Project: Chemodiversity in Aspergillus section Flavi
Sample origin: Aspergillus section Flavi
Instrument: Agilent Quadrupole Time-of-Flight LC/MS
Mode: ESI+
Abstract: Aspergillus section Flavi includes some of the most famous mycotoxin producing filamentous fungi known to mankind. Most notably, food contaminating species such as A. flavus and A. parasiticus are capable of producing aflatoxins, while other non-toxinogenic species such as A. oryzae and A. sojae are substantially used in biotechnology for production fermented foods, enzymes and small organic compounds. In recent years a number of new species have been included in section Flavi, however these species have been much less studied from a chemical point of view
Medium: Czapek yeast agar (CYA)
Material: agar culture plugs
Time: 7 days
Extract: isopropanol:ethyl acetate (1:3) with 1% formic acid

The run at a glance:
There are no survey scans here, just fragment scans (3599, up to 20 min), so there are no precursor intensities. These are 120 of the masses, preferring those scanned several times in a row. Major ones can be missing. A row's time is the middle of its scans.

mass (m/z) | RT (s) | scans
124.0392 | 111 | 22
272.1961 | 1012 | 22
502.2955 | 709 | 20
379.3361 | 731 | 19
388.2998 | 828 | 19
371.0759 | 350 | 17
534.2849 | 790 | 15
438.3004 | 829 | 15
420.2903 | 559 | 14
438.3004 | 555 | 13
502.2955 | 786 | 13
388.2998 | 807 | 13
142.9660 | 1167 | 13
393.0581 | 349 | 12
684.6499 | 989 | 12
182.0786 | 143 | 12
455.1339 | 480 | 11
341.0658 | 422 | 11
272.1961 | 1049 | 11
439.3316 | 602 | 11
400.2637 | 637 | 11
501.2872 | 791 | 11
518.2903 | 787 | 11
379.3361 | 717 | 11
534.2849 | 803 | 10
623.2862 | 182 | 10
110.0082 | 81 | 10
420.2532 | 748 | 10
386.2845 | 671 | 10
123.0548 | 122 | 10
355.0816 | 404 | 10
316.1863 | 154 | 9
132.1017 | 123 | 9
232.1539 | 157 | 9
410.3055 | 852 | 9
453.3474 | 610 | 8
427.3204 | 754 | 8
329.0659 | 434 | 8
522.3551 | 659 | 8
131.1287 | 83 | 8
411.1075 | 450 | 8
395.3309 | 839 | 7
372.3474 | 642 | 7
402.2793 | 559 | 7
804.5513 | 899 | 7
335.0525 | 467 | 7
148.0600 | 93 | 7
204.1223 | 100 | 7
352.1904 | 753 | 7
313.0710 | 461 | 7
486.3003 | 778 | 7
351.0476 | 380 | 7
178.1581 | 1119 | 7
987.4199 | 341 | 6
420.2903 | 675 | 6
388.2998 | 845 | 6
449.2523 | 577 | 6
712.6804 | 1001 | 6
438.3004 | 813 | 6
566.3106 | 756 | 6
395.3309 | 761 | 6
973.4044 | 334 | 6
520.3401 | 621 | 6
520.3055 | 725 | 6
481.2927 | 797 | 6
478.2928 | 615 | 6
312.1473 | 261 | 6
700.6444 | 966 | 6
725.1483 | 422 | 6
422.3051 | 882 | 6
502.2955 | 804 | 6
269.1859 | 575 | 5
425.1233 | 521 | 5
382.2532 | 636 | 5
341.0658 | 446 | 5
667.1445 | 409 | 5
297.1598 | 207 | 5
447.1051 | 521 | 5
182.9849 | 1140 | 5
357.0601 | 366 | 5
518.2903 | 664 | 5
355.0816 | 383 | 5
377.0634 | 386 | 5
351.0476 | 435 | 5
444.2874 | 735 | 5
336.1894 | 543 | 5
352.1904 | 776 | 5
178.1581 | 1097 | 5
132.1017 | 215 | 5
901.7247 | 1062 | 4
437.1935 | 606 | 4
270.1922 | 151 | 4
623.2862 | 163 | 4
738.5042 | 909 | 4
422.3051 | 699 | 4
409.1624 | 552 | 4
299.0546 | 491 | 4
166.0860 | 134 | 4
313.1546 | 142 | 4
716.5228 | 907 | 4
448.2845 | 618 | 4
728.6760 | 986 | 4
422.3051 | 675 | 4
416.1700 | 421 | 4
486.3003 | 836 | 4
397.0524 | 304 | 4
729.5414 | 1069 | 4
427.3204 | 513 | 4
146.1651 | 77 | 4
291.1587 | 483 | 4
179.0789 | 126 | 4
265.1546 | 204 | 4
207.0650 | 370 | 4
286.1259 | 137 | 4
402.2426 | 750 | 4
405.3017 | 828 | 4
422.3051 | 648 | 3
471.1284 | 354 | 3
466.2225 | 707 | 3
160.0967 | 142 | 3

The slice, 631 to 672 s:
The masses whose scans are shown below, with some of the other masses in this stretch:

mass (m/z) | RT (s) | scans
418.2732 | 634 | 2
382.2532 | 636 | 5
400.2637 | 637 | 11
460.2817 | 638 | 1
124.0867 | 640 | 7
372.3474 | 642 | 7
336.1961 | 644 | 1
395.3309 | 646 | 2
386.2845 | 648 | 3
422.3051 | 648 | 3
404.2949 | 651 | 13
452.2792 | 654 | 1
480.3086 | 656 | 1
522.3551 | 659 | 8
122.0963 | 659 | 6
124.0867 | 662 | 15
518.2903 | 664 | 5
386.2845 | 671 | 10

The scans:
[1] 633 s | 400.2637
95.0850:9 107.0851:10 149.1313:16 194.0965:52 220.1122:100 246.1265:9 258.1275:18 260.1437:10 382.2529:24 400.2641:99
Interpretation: Composition C28H34NO+; not identified further. Confidence 0.93.
Peak formulas, by exact mass: 400.2641 precursor; 382.2529 C28H32N+ (loss of H2O); 260.1437 C19H18N+ (loss of C9H16O); 258.1275 C19H16N+ (loss of C9H18O); 246.1265 C18H16N+ (loss of C10H18O); 220.1122 C16H14N+ (loss of C12H20O); 194.0965 C14H12N+; 149.1313 C11H17+; 107.0851 C8H11+; 95.0850 C7H11+

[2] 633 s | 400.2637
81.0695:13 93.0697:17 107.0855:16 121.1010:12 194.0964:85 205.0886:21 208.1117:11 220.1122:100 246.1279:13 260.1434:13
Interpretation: Best ion formula, uncertain: C28H34NO+. Confidence 0.78.
Peak formulas, by exact mass: 260.1434 C19H18N+ (loss of C9H16O); 246.1279 C18H16N+ (loss of C10H18O); 220.1122 C16H14N+ (loss of C12H20O); 208.1117 C15H14N+ (loss of C13H20O); 205.0886 C15H11N+•; 194.0964 C14H12N+; 121.1010 C9H13+; 107.0855 C8H11+; 93.0697 C7H9+; 81.0695 C6H9+

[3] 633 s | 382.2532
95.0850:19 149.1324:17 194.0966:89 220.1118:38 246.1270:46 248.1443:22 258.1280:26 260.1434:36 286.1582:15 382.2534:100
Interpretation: Likely formula C28H35NO2 ([M+H-2H2O]+, ion C28H32N+). Confidence 0.70.
Peak formulas, by exact mass: 382.2534 precursor; 286.1582 C21H20N+ (loss of C7H12); 260.1434 C19H18N+ (loss of C9H14); 258.1280 C19H16N+ (loss of C9H16); 246.1270 C18H16N+ (loss of C10H16); 220.1118 C16H14N+ (loss of C12H18); 194.0966 C14H12N+ (loss of C14H20); 149.1324 C11H17+; 95.0850 C7H11+
Possible structures for C28H35NO2 [M+H-2H2O]+ (probability): Aflavazole, Cc1cc2[nH]c3ccccc3c2c2c1CCC13C(O)CCC(C)C1(C)C(O)CC(C)C23, p=22%; other, p=78%

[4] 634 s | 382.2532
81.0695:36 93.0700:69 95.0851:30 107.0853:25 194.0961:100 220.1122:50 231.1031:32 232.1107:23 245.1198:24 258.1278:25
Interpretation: Best ion formula, uncertain: C28H32N+. This ion alone may not settle the call. Confidence 0.81.
Peak formulas, by exact mass: 258.1278 C19H16N+ (loss of C9H16); 245.1198 C18H15N+•; 232.1107 C17H14N+ (loss of C11H18); 231.1031 C17H13N+•; 220.1122 C16H14N+ (loss of C12H18); 194.0961 C14H12N+ (loss of C14H20); 107.0853 C8H11+; 95.0851 C7H11+; 93.0700 C7H9+; 81.0695 C6H9+

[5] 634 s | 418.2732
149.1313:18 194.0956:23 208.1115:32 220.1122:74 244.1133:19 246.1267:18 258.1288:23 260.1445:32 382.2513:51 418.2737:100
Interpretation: Comes out with scan 3, and the two masses fit one molecule, C28H35NO2, as [M+H-2H2O]+ there and [M+H]+ here. [M+H]+ of C28H35NO2, probably Aflavazole, Cc1cc2[nH]c3ccccc3c2c2c1CCC13C(O)CCC(C)C1(C)C(O)CC(C)C23. Confidence 0.71.
Peak formulas, by exact mass: 418.2737 precursor; 382.2513 C28H32N+ (loss of 2 H2O); 246.1267 C18H16N+ (loss of C10H20O2); 220.1122 C16H14N+ (loss of C12H22O2); 208.1115 C15H14N+; 194.0956 C14H12N+; 149.1313 C11H17+
Possible structures for C28H35NO2 [M+H]+ (probability): Aflavazole, Cc1cc2[nH]c3ccccc3c2c2c1CCC13C(O)CCC(C)C1(C)C(O)CC(C)C23, p=71%; other, p=29%

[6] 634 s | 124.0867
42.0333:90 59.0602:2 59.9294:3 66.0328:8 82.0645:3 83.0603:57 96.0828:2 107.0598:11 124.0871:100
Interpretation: Composition C6H10N3+; not identified further. Confidence 1.00.
Peak formulas, by exact mass: 124.0871 precursor; 107.0598 C6H7N2+ (loss of NH3); 83.0603 C4H7N2+ (loss of C2H3N); 66.0328 C4H4N+ (loss of C2H6N2); 42.0333 C2H4N+ (loss of C4H6N2)

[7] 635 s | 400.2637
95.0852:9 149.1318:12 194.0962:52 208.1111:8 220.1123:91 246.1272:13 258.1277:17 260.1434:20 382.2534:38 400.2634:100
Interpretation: Appears at about the same time as scan 5, and together they fit one molecule, C28H35NO2, as [M+H]+ there and [M+H-H2O]+ here. So this ion is probably C28H34NO+.
Peak formulas, by exact mass: 400.2634 precursor; 382.2534 C28H32N+ (loss of H2O); 260.1434 C19H18N+ (loss of C9H16O); 258.1277 C19H16N+ (loss of C9H18O); 246.1272 C18H16N+ (loss of C10H18O); 220.1123 C16H14N+ (loss of C12H20O); 208.1111 C15H14N+ (loss of C13H20O); 194.0962 C14H12N+; 149.1318 C11H17+; 95.0852 C7H11+

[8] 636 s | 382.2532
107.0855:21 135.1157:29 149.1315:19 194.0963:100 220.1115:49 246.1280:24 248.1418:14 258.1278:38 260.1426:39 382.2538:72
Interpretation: Elutes with scan 5, and together they fit one molecule, C28H35NO2, as [M+H]+ there and [M+H-2H2O]+ here. The ion is then C28H32N+.
Peak formulas, by exact mass: 382.2538 precursor; 260.1426 C19H18N+ (loss of C9H14); 258.1278 C19H16N+ (loss of C9H16); 248.1418 C18H18N+ (loss of C10H14); 246.1280 C18H16N+ (loss of C10H16); 220.1115 C16H14N+ (loss of C12H18); 194.0963 C14H12N+ (loss of C14H20); 149.1315 C11H17+; 135.1157 C10H15+; 107.0855 C8H11+
Possible structures for C28H35NO2 [M+H-2H2O]+ (probability): Aflavazole, Cc1cc2[nH]c3ccccc3c2c2c1CCC13C(O)CCC(C)C1(C)C(O)CC(C)C23, p=22%; other, p=78%

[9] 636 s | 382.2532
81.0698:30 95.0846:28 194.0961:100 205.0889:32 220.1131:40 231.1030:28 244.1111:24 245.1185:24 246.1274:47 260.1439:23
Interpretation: Appears at about the same time as scan 5, and the two masses fit one molecule, C28H35NO2, as [M+H]+ there and [M+H-2H2O]+ here. The ion is then C28H32N+.
Peak formulas, by exact mass: 260.1439 C19H18N+ (loss of C9H14); 246.1274 C18H16N+ (loss of C10H16); 245.1185 C18H15N+•; 244.1111 C18H14N+ (loss of C10H18); 231.1030 C17H13N+•; 205.0889 C15H11N+•; 194.0961 C14H12N+ (loss of C14H20); 95.0846 C7H11+; 81.0698 C6H9+

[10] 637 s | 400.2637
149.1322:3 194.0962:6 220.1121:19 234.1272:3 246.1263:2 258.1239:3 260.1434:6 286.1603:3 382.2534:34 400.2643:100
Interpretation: Elutes with scan 5, and the two masses fit one molecule, C28H35NO2, as [M+H]+ there and [M+H-H2O]+ here. That would make the ion C28H34NO+.
Peak formulas, by exact mass: 400.2643 precursor; 382.2534 C28H32N+ (loss of H2O); 260.1434 C19H18N+ (loss of C9H16O); 246.1263 C18H16N+ (loss of C10H18O); 234.1272 C17H16N+ (loss of C11H18O); 220.1121 C16H14N+ (loss of C12H20O); 194.0962 C14H12N+; 149.1322 C11H17+

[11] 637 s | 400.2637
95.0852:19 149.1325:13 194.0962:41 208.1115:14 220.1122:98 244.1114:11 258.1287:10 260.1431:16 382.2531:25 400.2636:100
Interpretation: Elutes with scan 5, and together they fit one molecule, C28H35NO2, as [M+H]+ there and [M+H-H2O]+ here. That would make the ion C28H34NO+.
Peak formulas, by exact mass: 400.2636 precursor; 382.2531 C28H32N+ (loss of H2O); 260.1431 C19H18N+ (loss of C9H16O); 244.1114 C18H14N+ (loss of C10H20O); 220.1122 C16H14N+ (loss of C12H20O); 208.1115 C15H14N+ (loss of C13H20O); 194.0962 C14H12N+; 149.1325 C11H17+; 95.0852 C7H11+

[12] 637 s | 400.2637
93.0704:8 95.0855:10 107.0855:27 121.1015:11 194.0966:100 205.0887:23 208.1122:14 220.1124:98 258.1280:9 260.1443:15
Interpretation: Appears at about the same time as scan 5, and the two masses fit one molecule, C28H35NO2, as [M+H]+ there and [M+H-H2O]+ here. So this ion is probably C28H34NO+.
Peak formulas, by exact mass: 258.1280 C19H16N+ (loss of C9H18O); 220.1124 C16H14N+ (loss of C12H20O); 208.1122 C15H14N+ (loss of C13H20O); 205.0887 C15H11N+•; 194.0966 C14H12N+; 121.1015 C9H13+; 107.0855 C8H11+; 95.0855 C7H11+; 93.0704 C7H9+

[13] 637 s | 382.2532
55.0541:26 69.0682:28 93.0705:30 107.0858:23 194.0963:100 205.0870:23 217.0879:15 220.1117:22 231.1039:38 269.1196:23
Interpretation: Comes out with scan 5, and together they fit one molecule, C28H35NO2, as [M+H]+ there and [M+H-2H2O]+ here. So this ion is probably C28H32N+.
Peak formulas, by exact mass: 269.1196 C20H15N+•; 231.1039 C17H13N+•; 220.1117 C16H14N+ (loss of C12H18); 217.0879 C16H11N+•; 194.0963 C14H12N+ (loss of C14H20); 107.0858 C8H11+; 93.0705 C7H9+; 55.0541 C4H7+

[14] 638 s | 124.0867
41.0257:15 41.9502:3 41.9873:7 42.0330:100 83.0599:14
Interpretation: [M+H]+ of C6H9N3, probably 3,3'-Iminobispropanenitrile, N#CCCNCCC#N. Confidence 0.72. Class: Organonitrogen compounds.
Peak formulas, by exact mass: 83.0599 C4H7N2+ (loss of C2H3N); 42.0330 C2H4N+ (loss of C4H6N2)
Possible structures for C6H9N3 [M+H]+ (probability): 3,3'-Iminobispropanenitrile, N#CCCNCCC#N, p=72%; 2,5-dimethylpyrimidin-4-amine, Cc1ncc(C)c(N)n1, p=13%; other, p=15%

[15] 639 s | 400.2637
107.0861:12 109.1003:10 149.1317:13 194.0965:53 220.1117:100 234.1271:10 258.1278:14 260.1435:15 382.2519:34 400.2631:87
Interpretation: Elutes with scan 5, and together they fit one molecule, C28H35NO2, as [M+H]+ there and [M+H-H2O]+ here. The ion is then C28H34NO+.
Peak formulas, by exact mass: 400.2631 precursor; 382.2519 C28H32N+ (loss of H2O); 260.1435 C19H18N+ (loss of C9H16O); 258.1278 C19H16N+ (loss of C9H18O); 234.1271 C17H16N+ (loss of C11H18O); 220.1117 C16H14N+ (loss of C12H20O); 194.0965 C14H12N+; 149.1317 C11H17+; 109.1003 C8H13+; 107.0861 C8H11+

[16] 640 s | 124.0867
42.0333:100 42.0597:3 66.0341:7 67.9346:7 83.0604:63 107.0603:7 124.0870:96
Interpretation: Composition C6H10N3+; not identified further. Confidence 1.00.
Peak formulas, by exact mass: 124.0870 precursor; 107.0603 C6H7N2+ (loss of NH3); 83.0604 C4H7N2+ (loss of C2H3N); 66.0341 C4H4N+ (loss of C2H6N2); 42.0333 C2H4N+ (loss of C4H6N2)

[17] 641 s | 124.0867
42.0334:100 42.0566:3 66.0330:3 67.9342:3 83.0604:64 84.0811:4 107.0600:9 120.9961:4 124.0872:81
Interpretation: Composition C6H10N3+; not identified further. Confidence 1.00.
Peak formulas, by exact mass: 124.0872 precursor; 107.0600 C6H7N2+ (loss of NH3); 83.0604 C4H7N2+ (loss of C2H3N); 42.0334 C2H4N+ (loss of C4H6N2)

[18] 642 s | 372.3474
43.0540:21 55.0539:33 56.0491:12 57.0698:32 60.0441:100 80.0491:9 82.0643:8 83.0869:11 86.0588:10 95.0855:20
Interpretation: Likely formula C22H45NO3 ([M+H]+, ion C22H46NO3+). Confidence 0.92.
Peak formulas, by exact mass: 95.0855 C7H11+; 82.0643 C5H8N+; 80.0491 C5H6N+; 60.0441 C2H6NO+; 57.0698 C4H9+; 56.0491 C3H6N+; 55.0539 C4H7+; 43.0540 C3H7+

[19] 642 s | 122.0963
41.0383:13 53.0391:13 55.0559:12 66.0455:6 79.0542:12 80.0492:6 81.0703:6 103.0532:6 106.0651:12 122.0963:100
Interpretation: Composition C8H12N+; not identified further. Confidence 1.00.
Peak formulas, by exact mass: 122.0963 precursor; 106.0651 C7H8N+ (loss of CH4); 81.0703 C6H9+ (loss of C2H3N); 80.0492 C5H6N+ (loss of C3H6); 79.0542 C6H7+ (loss of C2H5N); 53.0391 C4H5+ (loss of C4H7N); 41.0383 C3H5+ (loss of C5H7N)

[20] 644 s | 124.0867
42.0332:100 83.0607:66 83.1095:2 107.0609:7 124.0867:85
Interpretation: Composition C6H10N3+; not identified further. Confidence 1.00.
Peak formulas, by exact mass: 124.0867 precursor; 107.0609 C6H7N2+ (loss of NH3); 83.0607 C4H7N2+ (loss of C2H3N); 42.0332 C2H4N+ (loss of C4H6N2)

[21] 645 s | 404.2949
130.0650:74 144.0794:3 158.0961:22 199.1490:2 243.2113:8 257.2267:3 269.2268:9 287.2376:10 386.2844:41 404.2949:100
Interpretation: Composition C28H38NO+; not identified further. Confidence 1.00.
Peak formulas, by exact mass: 404.2949 precursor; 386.2844 C28H36N+ (loss of H2O); 287.2376 C20H31O+ (loss of C8H7N); 269.2268 C20H29+ (loss of C8H9NO); 257.2267 C19H29+ (loss of C9H9NO); 243.2113 C18H27+ (loss of C10H11NO); 158.0961 C11H12N+; 130.0650 C9H8N+

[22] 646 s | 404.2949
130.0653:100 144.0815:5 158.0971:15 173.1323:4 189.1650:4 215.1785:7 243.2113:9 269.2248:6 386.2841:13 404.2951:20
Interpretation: Composition C28H38NO+; not identified further. Confidence 1.00.
Peak formulas, by exact mass: 404.2951 precursor; 386.2841 C28H36N+ (loss of H2O); 269.2248 C20H29+ (loss of C8H9NO); 243.2113 C18H27+ (loss of C10H11NO); 215.1785 C16H23+ (loss of C12H15NO); 158.0971 C11H12N+; 130.0653 C9H8N+

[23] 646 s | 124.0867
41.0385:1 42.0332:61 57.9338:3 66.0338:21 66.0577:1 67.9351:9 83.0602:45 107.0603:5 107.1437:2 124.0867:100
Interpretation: Composition C6H10N3+; not identified further. Confidence 1.00.
Peak formulas, by exact mass: 124.0867 precursor; 107.0603 C6H7N2+ (loss of NH3); 83.0602 C4H7N2+ (loss of C2H3N); 66.0338 C4H4N+ (loss of C2H6N2); 42.0332 C2H4N+ (loss of C4H6N2)

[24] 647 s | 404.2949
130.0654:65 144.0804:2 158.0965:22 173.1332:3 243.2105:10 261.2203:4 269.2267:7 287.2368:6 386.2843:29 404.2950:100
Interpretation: Composition C28H38NO+; not identified further. Confidence 1.00.
Peak formulas, by exact mass: 404.2950 precursor; 386.2843 C28H36N+ (loss of H2O); 287.2368 C20H31O+ (loss of C8H7N); 269.2267 C20H29+ (loss of C8H9NO); 261.2203 C18H29O+ (loss of C10H9N); 243.2105 C18H27+ (loss of C10H11NO); 158.0965 C11H12N+; 130.0654 C9H8N+

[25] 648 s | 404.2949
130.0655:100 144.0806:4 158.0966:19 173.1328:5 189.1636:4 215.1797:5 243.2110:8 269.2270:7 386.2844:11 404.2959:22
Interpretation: Composition C28H38NO+; not identified further. Confidence 1.00.
Peak formulas, by exact mass: 404.2959 precursor; 386.2844 C28H36N+ (loss of H2O); 269.2270 C20H29+ (loss of C8H9NO); 243.2110 C18H27+ (loss of C10H11NO); 215.1797 C16H23+ (loss of C12H15NO); 173.1328 C13H17+; 158.0966 C11H12N+; 144.0806 C10H10N+; 130.0655 C9H8N+

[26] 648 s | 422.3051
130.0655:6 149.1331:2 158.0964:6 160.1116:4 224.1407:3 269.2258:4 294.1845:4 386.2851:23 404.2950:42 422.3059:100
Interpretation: Likely formula C28H39NO2 ([M+H]+, ion C28H40NO2+). Confidence 0.74.
Peak formulas, by exact mass: 422.3059 precursor; 404.2950 C28H38NO+ (loss of H2O); 386.2851 C28H36N+ (loss of 2 H2O); 294.1845 C20H24NO+ (loss of C8H16O); 269.2258 C20H29+ (loss of C8H11NO2); 160.1116 C11H14N+; 158.0964 C11H12N+; 149.1331 C11H17+; 130.0655 C9H8N+

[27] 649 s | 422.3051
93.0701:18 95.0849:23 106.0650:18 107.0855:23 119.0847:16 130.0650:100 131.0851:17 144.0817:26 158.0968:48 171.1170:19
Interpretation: Best ion formula, uncertain: C28H40NO2+. Confidence 0.57.
Peak formulas, by exact mass: 171.1170 C13H15+; 158.0968 C11H12N+; 131.0851 C10H11+; 130.0650 C9H8N+; 119.0847 C9H11+; 107.0855 C8H11+; 106.0650 C7H8N+; 95.0849 C7H11+; 93.0701 C7H9+

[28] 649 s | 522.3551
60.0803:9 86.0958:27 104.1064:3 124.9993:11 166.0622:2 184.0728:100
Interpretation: [M+H]+ of LPC 18:1, C26H52NO7P (rule-based lipid annotation). Double-bond position and branching are not determined.
Peak formulas, by exact mass: 184.0728 C5H15NO4P+; 124.9993 C2H6O4P+; 86.0958 C5H12N+; 60.0803 C3H10N+

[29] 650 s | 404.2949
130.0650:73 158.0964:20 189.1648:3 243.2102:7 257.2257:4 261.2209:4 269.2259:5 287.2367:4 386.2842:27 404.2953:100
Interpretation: Composition C28H38NO+; not identified further. Confidence 1.00.
Peak formulas, by exact mass: 404.2953 precursor; 386.2842 C28H36N+ (loss of H2O); 287.2367 C20H31O+ (loss of C8H7N); 269.2259 C20H29+ (loss of C8H9NO); 261.2209 C18H29O+ (loss of C10H9N); 257.2257 C19H29+ (loss of C9H9NO); 243.2102 C18H27+ (loss of C10H11NO); 158.0964 C11H12N+; 130.0650 C9H8N+

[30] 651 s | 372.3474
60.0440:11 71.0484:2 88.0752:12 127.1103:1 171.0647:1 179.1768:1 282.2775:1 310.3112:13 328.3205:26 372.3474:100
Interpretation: Best ion formula, uncertain: C22H46NO3+. Confidence 0.75.
Peak formulas, by exact mass: 372.3474 precursor; 328.3205 C20H42NO2+ (loss of C2H4O); 310.3112 C20H40NO+ (loss of C2H6O2); 282.2775 C18H36NO+ (loss of C4H10O2); 88.0752 C4H10NO+; 71.0484 C4H7O+; 60.0440 C2H6NO+

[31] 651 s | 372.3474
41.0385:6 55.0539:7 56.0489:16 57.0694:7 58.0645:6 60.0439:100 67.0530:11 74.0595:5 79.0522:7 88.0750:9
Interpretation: Likely formula C22H45NO3 ([M+H]+, ion C22H46NO3+). Confidence 0.93.
Peak formulas, by exact mass: 88.0750 C4H10NO+; 74.0595 C3H8NO+; 60.0439 C2H6NO+; 58.0645 C3H8N+; 57.0694 C4H9+; 56.0489 C3H6N+; 55.0539 C4H7+; 41.0385 C3H5+

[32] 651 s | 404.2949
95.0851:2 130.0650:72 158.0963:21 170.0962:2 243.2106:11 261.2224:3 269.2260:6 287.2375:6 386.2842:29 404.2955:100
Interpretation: Composition C28H38NO+; not identified further. Confidence 1.00.
Peak formulas, by exact mass: 404.2955 precursor; 386.2842 C28H36N+ (loss of H2O); 287.2375 C20H31O+ (loss of C8H7N); 269.2260 C20H29+ (loss of C8H9NO); 243.2106 C18H27+ (loss of C10H11NO); 158.0963 C11H12N+; 130.0650 C9H8N+

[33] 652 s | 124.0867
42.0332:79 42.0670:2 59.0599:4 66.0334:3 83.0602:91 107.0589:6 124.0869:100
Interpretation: Composition C6H10N3+; not identified further. Confidence 1.00.
Peak formulas, by exact mass: 124.0869 precursor; 83.0602 C4H7N2+ (loss of C2H3N); 59.0599 C2H7N2+ (loss of C4H3N); 42.0332 C2H4N+ (loss of C4H6N2)

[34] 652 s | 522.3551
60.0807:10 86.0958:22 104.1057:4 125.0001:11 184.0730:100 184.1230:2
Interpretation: Fragments are those of a lysophosphatidylcholine. Mass fits LPC 18:1, C26H52NO7P, as [M+H]+. The chain is known only by its carbons and double bonds.
Peak formulas, by exact mass: 184.0730 C5H15NO4P+; 125.0001 C2H6O4P+; 86.0958 C5H12N+; 60.0807 C3H10N+

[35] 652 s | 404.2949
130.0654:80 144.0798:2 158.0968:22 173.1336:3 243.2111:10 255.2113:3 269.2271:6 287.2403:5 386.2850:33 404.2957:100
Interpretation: Composition C28H38NO+; not identified further. Confidence 1.00.
Peak formulas, by exact mass: 404.2957 precursor; 386.2850 C28H36N+ (loss of H2O); 243.2111 C18H27+ (loss of C10H11NO); 158.0968 C11H12N+; 130.0654 C9H8N+

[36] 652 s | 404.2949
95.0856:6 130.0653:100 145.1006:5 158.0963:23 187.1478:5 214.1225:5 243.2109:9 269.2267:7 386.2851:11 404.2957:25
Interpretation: Likely formula C28H37NO ([M+H]+, ion C28H38NO+). Confidence 0.81.
Peak formulas, by exact mass: 404.2957 precursor; 386.2851 C28H36N+ (loss of H2O); 269.2267 C20H29+ (loss of C8H9NO); 243.2109 C18H27+ (loss of C10H11NO); 214.1225 C14H16NO+ (loss of C14H22); 187.1478 C14H19+; 158.0963 C11H12N+; 145.1006 C11H13+; 130.0653 C9H8N+; 95.0856 C7H11+

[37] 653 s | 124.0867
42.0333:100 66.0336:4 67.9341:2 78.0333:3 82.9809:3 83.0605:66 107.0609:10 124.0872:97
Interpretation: Composition C6H10N3+; not identified further. Confidence 1.00.
Peak formulas, by exact mass: 124.0872 precursor; 107.0609 C6H7N2+ (loss of NH3); 83.0605 C4H7N2+ (loss of C2H3N); 42.0333 C2H4N+ (loss of C4H6N2)

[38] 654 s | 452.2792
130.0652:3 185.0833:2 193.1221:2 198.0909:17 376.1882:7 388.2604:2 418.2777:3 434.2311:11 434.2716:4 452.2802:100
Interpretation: Best ion formula, uncertain: C28H38NO4+. Confidence 0.87.
Peak formulas, by exact mass: 452.2802 precursor; 388.2604 C24H36O4+•; 198.0909 C13H12NO+; 193.1221 C12H17O2+; 185.0833 C12H11NO+•; 130.0652 C9H8N+
Possible structures for C28H37NO4 [M+H]+ (probability): CC(C)(O)C1CC(O)C2(C)C(CCC3(C)C2CCC2C(=O)c4c([nH]c5ccccc45)C23C)O1, p=20%; CC(C)(O)C1CC(O)C2(C=O)C(CCC3(C)C2CCC2Cc4c([nH]c5ccccc45)C23C)O1, p=10%; CCCCCCCOc1ccc2c(c1)C1C=CCC1C(c1cc(OC)c(OC)c(OC)c1)N2, p=6%; other, p=64%

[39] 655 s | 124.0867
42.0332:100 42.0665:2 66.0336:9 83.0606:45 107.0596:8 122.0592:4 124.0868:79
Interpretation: Composition C6H10N3+; not identified further. Confidence 1.00.
Peak formulas, by exact mass: 124.0868 precursor; 107.0596 C6H7N2+ (loss of NH3); 83.0606 C4H7N2+ (loss of C2H3N); 66.0336 C4H4N+ (loss of C2H6N2); 42.0332 C2H4N+ (loss of C4H6N2)

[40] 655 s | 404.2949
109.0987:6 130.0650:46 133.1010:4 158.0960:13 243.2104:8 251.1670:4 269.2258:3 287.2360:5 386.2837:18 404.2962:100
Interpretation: Likely formula C28H37NO ([M+H]+, ion C28H38NO+). Confidence 0.80.
Peak formulas, by exact mass: 404.2962 precursor; 386.2837 C28H36N+ (loss of H2O); 287.2360 C20H31O+ (loss of C8H7N); 269.2258 C20H29+ (loss of C8H9NO); 243.2104 C18H27+ (loss of C10H11NO); 158.0960 C11H12N+; 133.1010 C10H13+; 130.0650 C9H8N+

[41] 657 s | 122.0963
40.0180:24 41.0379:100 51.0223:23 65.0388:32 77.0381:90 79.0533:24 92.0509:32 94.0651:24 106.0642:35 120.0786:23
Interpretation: Likely formula C8H11N ([M+H]+, ion C8H12N+). Confidence 0.97.
Peak formulas, by exact mass: 106.0642 C7H8N+ (loss of CH4); 94.0651 C6H8N+ (loss of C2H4); 79.0533 C6H7+ (loss of C2H5N); 77.0381 C6H5+ (loss of C2H7N); 65.0388 C5H5+ (loss of C3H7N); 51.0223 C4H3+ (loss of C4H9N); 41.0379 C3H5+ (loss of C5H7N); 40.0180 C2H2N+ (loss of C6H10)
Possible structures for C8H11N [M+H]+ (probability): 2,4,6-Trimethylpyridine, Cc1cc(C)nc(C)c1, p=28%; 2,3,6-trimethylpyridine, Cc1ccc(C)c(C)n1, p=6%; 2,3,5-Trimethylpyridine, Cc1cnc(C)c(C)c1, p=4%; other, p=62%

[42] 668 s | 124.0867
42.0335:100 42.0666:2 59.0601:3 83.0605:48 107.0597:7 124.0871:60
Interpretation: Composition C6H10N3+; not identified further. Confidence 1.00.
Peak formulas, by exact mass: 124.0871 precursor; 107.0597 C6H7N2+ (loss of NH3); 83.0605 C4H7N2+ (loss of C2H3N); 42.0335 C2H4N+ (loss of C4H6N2)

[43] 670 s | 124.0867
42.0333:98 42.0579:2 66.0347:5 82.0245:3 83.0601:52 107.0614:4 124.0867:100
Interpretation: Composition C6H10N3+; not identified further. Confidence 1.00.
Peak formulas, by exact mass: 124.0867 precursor; 83.0601 C4H7N2+ (loss of C2H3N); 66.0347 C4H4N+ (loss of C2H6N2); 42.0333 C2H4N+ (loss of C4H6N2)

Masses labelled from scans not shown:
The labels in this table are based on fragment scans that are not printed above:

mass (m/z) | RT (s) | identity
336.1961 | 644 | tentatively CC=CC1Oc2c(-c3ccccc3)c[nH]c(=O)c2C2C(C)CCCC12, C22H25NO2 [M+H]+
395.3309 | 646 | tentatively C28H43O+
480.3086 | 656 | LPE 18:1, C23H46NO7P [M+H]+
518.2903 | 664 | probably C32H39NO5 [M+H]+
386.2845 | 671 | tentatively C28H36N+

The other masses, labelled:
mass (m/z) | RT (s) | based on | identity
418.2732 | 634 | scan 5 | likely Aflavazole, C28H35NO2 [M+H]+
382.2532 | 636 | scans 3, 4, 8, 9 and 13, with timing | probably [M+H-2H2O]+ of the molecule that gives 418.2732 (likely Aflavazole)
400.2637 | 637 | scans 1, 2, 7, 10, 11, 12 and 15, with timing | probably [M+H-H2O]+ of the molecule that gives 418.2732 (likely Aflavazole)
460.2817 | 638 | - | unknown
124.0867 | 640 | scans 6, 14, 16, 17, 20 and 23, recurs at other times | likely 3,3'-Iminobispropanenitrile, C6H9N3 [M+H]+ (perhaps background, or a peak's tail)
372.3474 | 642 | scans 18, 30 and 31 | probably C22H45NO3 [M+H]+
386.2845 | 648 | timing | probably [M+H-2H2O]+ of the molecule that gives 422.3051 (C28H39NO2)
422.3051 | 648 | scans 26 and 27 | probably C28H39NO2 [M+H]+
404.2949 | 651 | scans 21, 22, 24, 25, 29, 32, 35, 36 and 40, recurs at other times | probably C28H37NO [M+H]+ (perhaps background, or a peak's tail)
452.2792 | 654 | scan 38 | tentatively C28H38NO4+
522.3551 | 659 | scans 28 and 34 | LPC 18:1, C26H52NO7P [M+H]+
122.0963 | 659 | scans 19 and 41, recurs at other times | probably C8H11N [M+H]+ (perhaps background, or a peak's tail)
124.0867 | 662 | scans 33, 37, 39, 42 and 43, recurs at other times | C6H10N3+ (perhaps background, or a peak's tail)

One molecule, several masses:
- At 634 s, 3 masses probably come from one molecule, likely Aflavazole (C28H35NO2): 418.2732 [M+H]+, 400.2637 [M+H-H2O]+ and 382.2532 [M+H-2H2O]+.
- At 648 s, 2 masses probably come from one molecule, C28H39NO2: 422.3051 [M+H]+ and 386.2845 [M+H-2H2O]+.